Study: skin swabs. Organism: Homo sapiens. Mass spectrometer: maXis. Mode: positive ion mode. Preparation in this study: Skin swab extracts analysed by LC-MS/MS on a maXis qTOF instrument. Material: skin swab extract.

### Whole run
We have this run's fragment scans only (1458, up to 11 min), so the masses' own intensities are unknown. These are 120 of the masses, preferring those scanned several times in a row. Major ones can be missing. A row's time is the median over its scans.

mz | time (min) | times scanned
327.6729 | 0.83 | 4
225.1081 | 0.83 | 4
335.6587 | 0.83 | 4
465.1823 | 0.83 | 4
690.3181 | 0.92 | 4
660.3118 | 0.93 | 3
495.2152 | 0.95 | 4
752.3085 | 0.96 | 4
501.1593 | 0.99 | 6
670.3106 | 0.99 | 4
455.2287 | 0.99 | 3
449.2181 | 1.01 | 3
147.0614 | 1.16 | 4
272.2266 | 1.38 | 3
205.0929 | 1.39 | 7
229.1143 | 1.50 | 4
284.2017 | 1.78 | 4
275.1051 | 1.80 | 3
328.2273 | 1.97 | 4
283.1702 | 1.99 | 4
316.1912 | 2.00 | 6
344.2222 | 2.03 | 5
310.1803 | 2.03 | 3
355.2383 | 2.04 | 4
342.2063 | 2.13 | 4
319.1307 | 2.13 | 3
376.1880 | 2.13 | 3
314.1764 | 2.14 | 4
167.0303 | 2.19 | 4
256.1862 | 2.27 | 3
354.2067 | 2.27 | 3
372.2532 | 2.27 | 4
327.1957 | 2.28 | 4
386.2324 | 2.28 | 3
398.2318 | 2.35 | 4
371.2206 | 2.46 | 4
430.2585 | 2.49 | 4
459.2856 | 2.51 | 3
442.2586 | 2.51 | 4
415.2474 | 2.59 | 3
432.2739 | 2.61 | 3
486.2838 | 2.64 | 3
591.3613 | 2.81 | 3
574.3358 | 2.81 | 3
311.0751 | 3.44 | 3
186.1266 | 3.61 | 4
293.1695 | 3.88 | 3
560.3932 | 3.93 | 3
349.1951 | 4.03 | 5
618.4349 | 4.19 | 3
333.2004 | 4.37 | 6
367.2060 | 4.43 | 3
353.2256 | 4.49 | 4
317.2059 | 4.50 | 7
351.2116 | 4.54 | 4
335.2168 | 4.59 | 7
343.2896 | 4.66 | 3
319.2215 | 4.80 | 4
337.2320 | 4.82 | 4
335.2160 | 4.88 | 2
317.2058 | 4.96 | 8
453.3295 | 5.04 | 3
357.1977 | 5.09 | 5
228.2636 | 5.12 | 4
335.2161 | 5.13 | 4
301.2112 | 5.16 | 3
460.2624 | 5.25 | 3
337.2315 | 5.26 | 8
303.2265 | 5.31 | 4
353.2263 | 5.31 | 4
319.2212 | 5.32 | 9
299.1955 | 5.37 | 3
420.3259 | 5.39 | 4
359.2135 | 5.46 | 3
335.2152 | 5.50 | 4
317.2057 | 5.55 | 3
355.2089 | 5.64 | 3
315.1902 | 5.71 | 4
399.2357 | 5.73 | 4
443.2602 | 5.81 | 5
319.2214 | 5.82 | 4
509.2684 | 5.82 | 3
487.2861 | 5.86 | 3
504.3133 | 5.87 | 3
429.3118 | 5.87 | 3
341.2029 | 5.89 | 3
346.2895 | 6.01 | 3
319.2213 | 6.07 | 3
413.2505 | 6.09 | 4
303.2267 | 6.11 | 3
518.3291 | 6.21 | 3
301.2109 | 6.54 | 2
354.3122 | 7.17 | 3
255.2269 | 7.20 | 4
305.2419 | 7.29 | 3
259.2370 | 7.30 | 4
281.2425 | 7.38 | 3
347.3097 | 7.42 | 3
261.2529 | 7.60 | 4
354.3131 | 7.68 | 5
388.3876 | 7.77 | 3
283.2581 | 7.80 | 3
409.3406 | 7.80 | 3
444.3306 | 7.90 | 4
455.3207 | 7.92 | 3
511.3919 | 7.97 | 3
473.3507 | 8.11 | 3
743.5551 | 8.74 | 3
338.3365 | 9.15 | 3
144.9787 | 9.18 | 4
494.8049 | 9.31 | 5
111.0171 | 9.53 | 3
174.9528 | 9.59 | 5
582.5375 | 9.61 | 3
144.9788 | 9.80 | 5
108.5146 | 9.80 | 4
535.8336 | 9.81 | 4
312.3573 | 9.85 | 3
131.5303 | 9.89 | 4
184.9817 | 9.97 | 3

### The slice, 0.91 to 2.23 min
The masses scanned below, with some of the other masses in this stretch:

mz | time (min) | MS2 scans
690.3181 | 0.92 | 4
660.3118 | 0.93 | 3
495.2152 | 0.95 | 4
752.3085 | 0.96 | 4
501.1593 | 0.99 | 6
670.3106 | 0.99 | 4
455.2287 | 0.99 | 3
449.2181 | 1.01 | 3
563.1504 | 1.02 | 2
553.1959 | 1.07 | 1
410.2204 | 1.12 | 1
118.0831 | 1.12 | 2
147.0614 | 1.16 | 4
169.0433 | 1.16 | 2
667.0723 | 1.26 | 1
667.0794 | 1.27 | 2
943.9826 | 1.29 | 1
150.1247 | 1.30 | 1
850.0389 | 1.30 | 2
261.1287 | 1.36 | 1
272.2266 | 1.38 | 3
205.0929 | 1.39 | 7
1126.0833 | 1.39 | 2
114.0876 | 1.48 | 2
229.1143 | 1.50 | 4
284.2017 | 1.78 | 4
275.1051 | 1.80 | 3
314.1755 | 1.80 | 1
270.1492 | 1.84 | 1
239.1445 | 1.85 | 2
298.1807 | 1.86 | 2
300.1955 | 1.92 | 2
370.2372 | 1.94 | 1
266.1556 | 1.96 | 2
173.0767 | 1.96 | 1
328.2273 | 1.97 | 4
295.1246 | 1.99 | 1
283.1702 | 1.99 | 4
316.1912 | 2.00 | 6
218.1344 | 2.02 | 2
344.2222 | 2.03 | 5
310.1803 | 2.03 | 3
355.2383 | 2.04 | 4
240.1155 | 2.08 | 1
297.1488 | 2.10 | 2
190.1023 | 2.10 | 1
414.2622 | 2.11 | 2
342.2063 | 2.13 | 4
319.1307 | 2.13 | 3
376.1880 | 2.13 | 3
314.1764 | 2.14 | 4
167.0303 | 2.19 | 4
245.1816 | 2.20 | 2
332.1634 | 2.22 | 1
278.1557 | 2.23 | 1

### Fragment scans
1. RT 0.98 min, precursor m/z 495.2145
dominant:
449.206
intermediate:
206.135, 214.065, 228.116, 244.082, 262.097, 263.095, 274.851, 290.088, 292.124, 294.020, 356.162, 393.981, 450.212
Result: Ranked ion formulas (unconfirmed): C24H35N2O7S+ 0.11. Losses from the precursor: CH2O2 to 449.206.

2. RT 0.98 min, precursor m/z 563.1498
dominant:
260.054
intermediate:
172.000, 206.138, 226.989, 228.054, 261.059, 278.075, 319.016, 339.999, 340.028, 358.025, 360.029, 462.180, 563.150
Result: Ranked ion formulas (unconfirmed): C25H27N2O13+ 0.08.

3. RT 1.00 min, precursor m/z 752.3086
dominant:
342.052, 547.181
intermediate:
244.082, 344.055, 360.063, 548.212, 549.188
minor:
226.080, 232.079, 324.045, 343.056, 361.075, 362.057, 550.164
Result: Ranked ion formulas (unconfirmed): C29H55NO19P+ 0.11.

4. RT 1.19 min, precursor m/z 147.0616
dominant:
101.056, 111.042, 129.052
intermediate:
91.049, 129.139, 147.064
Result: Losses from the precursor: H2O to 129.052, CH2O2 to 101.056.

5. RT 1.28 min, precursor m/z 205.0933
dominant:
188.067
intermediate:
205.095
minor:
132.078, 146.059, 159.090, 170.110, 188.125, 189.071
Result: Tentative composition C6H13N4O4+. May be an in-source fragment. (p = 0.68).
Fragment ions: 188.067 = C6H10N3O4+ loss of NH3

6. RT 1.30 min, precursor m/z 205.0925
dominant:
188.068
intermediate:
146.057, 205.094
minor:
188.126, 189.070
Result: Ranked ion formulas (unconfirmed): C9H12F3N2+ 0.17.

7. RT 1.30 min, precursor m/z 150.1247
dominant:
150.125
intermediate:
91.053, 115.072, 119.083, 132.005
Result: Tentative composition C8H17NNa+. (p = 0.51)

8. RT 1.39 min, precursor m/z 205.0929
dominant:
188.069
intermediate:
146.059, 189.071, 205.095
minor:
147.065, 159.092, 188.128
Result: Ranked ion formulas (unconfirmed): C9H12F3N2+ 0.17.

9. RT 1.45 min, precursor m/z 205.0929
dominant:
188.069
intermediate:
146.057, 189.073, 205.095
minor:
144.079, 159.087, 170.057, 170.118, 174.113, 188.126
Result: Ranked ion formulas (unconfirmed): C9H12F3N2+ 0.21; C9H14N2NaO2+ 0.10.

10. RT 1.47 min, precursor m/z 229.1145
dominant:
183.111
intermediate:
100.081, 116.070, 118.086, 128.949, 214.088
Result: Losses from the precursor: CH2O2 to 183.111. Fragments with one fitting formula: 118.086 C5H12NO2+, 116.070 C5H10NO2+.

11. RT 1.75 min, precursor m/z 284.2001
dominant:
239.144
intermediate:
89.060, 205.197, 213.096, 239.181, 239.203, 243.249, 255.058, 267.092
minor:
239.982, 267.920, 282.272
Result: Ranked ion formulas (unconfirmed): C19H26NO+ 0.54. The first would be C19H25NO as [M+H]+. Under C19H26NO+: peaks explained: 239.181 C18H23+, 239.144 C17H19O+. Losses from the precursor: C2H7N to 239.144.

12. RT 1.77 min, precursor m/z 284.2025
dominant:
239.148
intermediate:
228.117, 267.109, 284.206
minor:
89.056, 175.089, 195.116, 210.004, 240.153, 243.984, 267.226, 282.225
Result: Ranked ion formulas (unconfirmed): C16H30NOS+ 0.15.

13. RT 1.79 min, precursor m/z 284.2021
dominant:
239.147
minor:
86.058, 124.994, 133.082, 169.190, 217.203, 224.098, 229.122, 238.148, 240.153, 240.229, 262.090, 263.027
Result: Ranked ion formulas (unconfirmed): C16H30NOS+ 0.09.

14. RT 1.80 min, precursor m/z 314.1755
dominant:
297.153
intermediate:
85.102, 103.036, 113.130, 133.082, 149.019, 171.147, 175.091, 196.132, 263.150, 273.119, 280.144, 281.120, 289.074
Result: Tentative composition C19H24NO3+. This scan alone may not settle the call.

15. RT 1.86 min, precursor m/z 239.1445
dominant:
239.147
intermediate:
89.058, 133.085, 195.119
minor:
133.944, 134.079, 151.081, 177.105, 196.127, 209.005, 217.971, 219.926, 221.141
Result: Fragments with one fitting formula: 89.058 C4H9O2+. Often a marker: 89.058 (polyethylene glycol unit); isomers are possible.

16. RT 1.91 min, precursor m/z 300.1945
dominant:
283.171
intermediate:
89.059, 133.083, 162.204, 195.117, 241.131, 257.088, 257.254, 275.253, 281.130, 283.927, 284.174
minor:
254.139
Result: [M+NH4]+ of C19H22O2; a weak lead is Miltirone, CC(C)C1=Cc2ccc3c(c2C(=O)C1=O)CCCC3(C)C or something close to it. Much of the strong signal is not assigned to this ion.

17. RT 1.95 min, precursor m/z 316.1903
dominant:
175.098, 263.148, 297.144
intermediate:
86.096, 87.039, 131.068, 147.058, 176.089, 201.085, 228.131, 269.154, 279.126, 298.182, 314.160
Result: Tentative composition C19H26NO3+. This scan alone may not settle the call.

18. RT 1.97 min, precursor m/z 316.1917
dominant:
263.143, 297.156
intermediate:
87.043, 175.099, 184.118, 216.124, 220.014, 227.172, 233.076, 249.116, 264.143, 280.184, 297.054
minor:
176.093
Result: Tentative composition C19H26NO3+. This scan alone may not settle the call.

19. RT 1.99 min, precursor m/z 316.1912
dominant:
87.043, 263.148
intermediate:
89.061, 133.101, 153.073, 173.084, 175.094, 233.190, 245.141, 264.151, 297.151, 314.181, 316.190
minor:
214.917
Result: Tentative composition C19H26NO3+. This scan alone may not settle the call. (p = 0.83).
Fragment ions: 316.190 = precursor; 233.190 = C16H25O+ loss of C3HNO2; 133.101 = C10H13+; 87.043 = C4H7O2+

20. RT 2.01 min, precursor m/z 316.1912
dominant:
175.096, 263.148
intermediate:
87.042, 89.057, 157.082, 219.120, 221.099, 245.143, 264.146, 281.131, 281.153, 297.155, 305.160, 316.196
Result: Tentative composition C19H26NO3+. This scan alone may not settle the call. Much of the strong signal is not assigned to this ion.

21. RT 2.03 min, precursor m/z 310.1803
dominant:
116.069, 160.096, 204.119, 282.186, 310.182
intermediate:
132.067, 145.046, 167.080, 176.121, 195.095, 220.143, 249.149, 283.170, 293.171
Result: Ranked ion formulas (unconfirmed): C12H28N3O4S+ 0.16. Losses from the precursor: HCN to 283.170, CO to 282.186. Fragments with one fitting formula: 116.069 C5H10NO2+.

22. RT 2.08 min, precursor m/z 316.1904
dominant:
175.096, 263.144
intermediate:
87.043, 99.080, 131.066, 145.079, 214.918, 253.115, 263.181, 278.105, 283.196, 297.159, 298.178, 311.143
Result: Tentative composition C19H26NO3+. Much of the strong signal is not assigned to this ion.

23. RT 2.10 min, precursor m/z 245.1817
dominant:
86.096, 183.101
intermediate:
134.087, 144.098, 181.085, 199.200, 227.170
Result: Losses from the precursor: H2O to 227.170.

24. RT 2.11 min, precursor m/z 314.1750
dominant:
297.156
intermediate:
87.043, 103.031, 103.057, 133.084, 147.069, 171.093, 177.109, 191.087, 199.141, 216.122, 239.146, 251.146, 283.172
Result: Tentative composition C19H24NO3+. This scan alone may not settle the call. Much of the strong signal is not assigned to this ion.

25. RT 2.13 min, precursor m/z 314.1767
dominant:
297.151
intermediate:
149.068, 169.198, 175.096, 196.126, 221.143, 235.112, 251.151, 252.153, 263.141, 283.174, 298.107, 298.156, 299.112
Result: Tentative composition C19H24NO3+. This scan alone may not settle the call.

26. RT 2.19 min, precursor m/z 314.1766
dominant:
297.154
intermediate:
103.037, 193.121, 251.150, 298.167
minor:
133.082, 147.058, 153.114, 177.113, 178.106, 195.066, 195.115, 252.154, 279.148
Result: Tentative composition C19H24NO3+.

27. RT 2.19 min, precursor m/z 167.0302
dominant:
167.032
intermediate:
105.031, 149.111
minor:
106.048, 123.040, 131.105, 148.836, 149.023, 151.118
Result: Losses from the precursor: CO2 to 123.040.

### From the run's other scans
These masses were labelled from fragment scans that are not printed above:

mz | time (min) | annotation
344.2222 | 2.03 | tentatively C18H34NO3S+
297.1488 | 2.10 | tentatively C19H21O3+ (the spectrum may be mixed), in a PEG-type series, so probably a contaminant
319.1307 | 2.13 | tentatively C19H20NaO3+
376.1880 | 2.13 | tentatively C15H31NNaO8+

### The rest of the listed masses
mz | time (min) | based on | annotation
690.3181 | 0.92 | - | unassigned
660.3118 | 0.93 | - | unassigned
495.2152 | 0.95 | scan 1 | unassigned
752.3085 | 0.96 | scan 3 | unassigned
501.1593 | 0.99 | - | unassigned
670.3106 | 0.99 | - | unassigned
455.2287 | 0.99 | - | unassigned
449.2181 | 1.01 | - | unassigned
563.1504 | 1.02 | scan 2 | unassigned
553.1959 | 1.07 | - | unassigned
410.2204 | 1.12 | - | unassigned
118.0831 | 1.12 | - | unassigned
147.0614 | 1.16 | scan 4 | unassigned
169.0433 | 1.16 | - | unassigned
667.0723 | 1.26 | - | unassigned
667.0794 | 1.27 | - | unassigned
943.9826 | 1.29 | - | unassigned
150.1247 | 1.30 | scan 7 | tentatively C8H17NNa+
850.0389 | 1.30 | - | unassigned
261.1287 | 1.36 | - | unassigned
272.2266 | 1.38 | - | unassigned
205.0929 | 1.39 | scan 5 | tentatively C6H13N4O4+
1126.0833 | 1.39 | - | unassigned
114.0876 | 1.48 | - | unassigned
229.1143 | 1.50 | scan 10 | unassigned
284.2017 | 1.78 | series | probably a PEG-type polymer or detergent, one of a series 44.026 Da apart in neutral mass
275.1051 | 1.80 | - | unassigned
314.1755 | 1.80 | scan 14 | tentatively C19H24NO3+
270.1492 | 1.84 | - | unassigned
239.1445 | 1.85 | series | probably a PEG-type polymer or detergent, one of a series 44.026 Da apart in neutral mass
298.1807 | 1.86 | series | probably a PEG-type polymer or detergent, one of a series 44.026 Da apart in neutral mass
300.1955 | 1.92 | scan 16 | tentatively Miltirone or an isomer, C19H22O2 [M+NH4]+ (the spectrum may be mixed)
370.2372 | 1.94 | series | probably a PEG-type polymer or detergent, one of a series 44.026 Da apart in neutral mass
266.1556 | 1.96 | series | probably a PEG-type polymer or detergent, one of a series 44.026 Da apart in neutral mass
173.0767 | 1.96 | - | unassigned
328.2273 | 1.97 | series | probably a PEG-type polymer or detergent, one of a series 44.026 Da apart in neutral mass
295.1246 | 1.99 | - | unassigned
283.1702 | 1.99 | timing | probably [M+H]+ of the molecule that gives 300.1955 (tentatively Miltirone or an isomer)
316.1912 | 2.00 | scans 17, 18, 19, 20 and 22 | tentatively C19H26NO3+
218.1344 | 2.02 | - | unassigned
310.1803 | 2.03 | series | probably a PEG-type polymer or detergent, one of a series 44.026 Da apart in neutral mass
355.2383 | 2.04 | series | probably a PEG-type polymer or detergent, one of a series 44.026 Da apart in neutral mass
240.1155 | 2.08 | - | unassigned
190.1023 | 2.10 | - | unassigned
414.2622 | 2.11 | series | probably a PEG-type polymer or detergent, one of a series 44.026 Da apart in neutral mass
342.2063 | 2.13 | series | probably a PEG-type polymer or detergent, one of a series 44.026 Da apart in neutral mass
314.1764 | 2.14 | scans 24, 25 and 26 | tentatively C19H24NO3+ (the spectrum may be mixed)
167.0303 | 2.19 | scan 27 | unassigned
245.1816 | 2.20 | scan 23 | unassigned
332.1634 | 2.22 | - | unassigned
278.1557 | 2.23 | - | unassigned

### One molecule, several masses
- At 1.92 min, 2 masses probably come from one molecule, tentatively Miltirone or an isomer (C19H22O2): 300.1955 [M+NH4]+ and 283.1702 [M+H]+.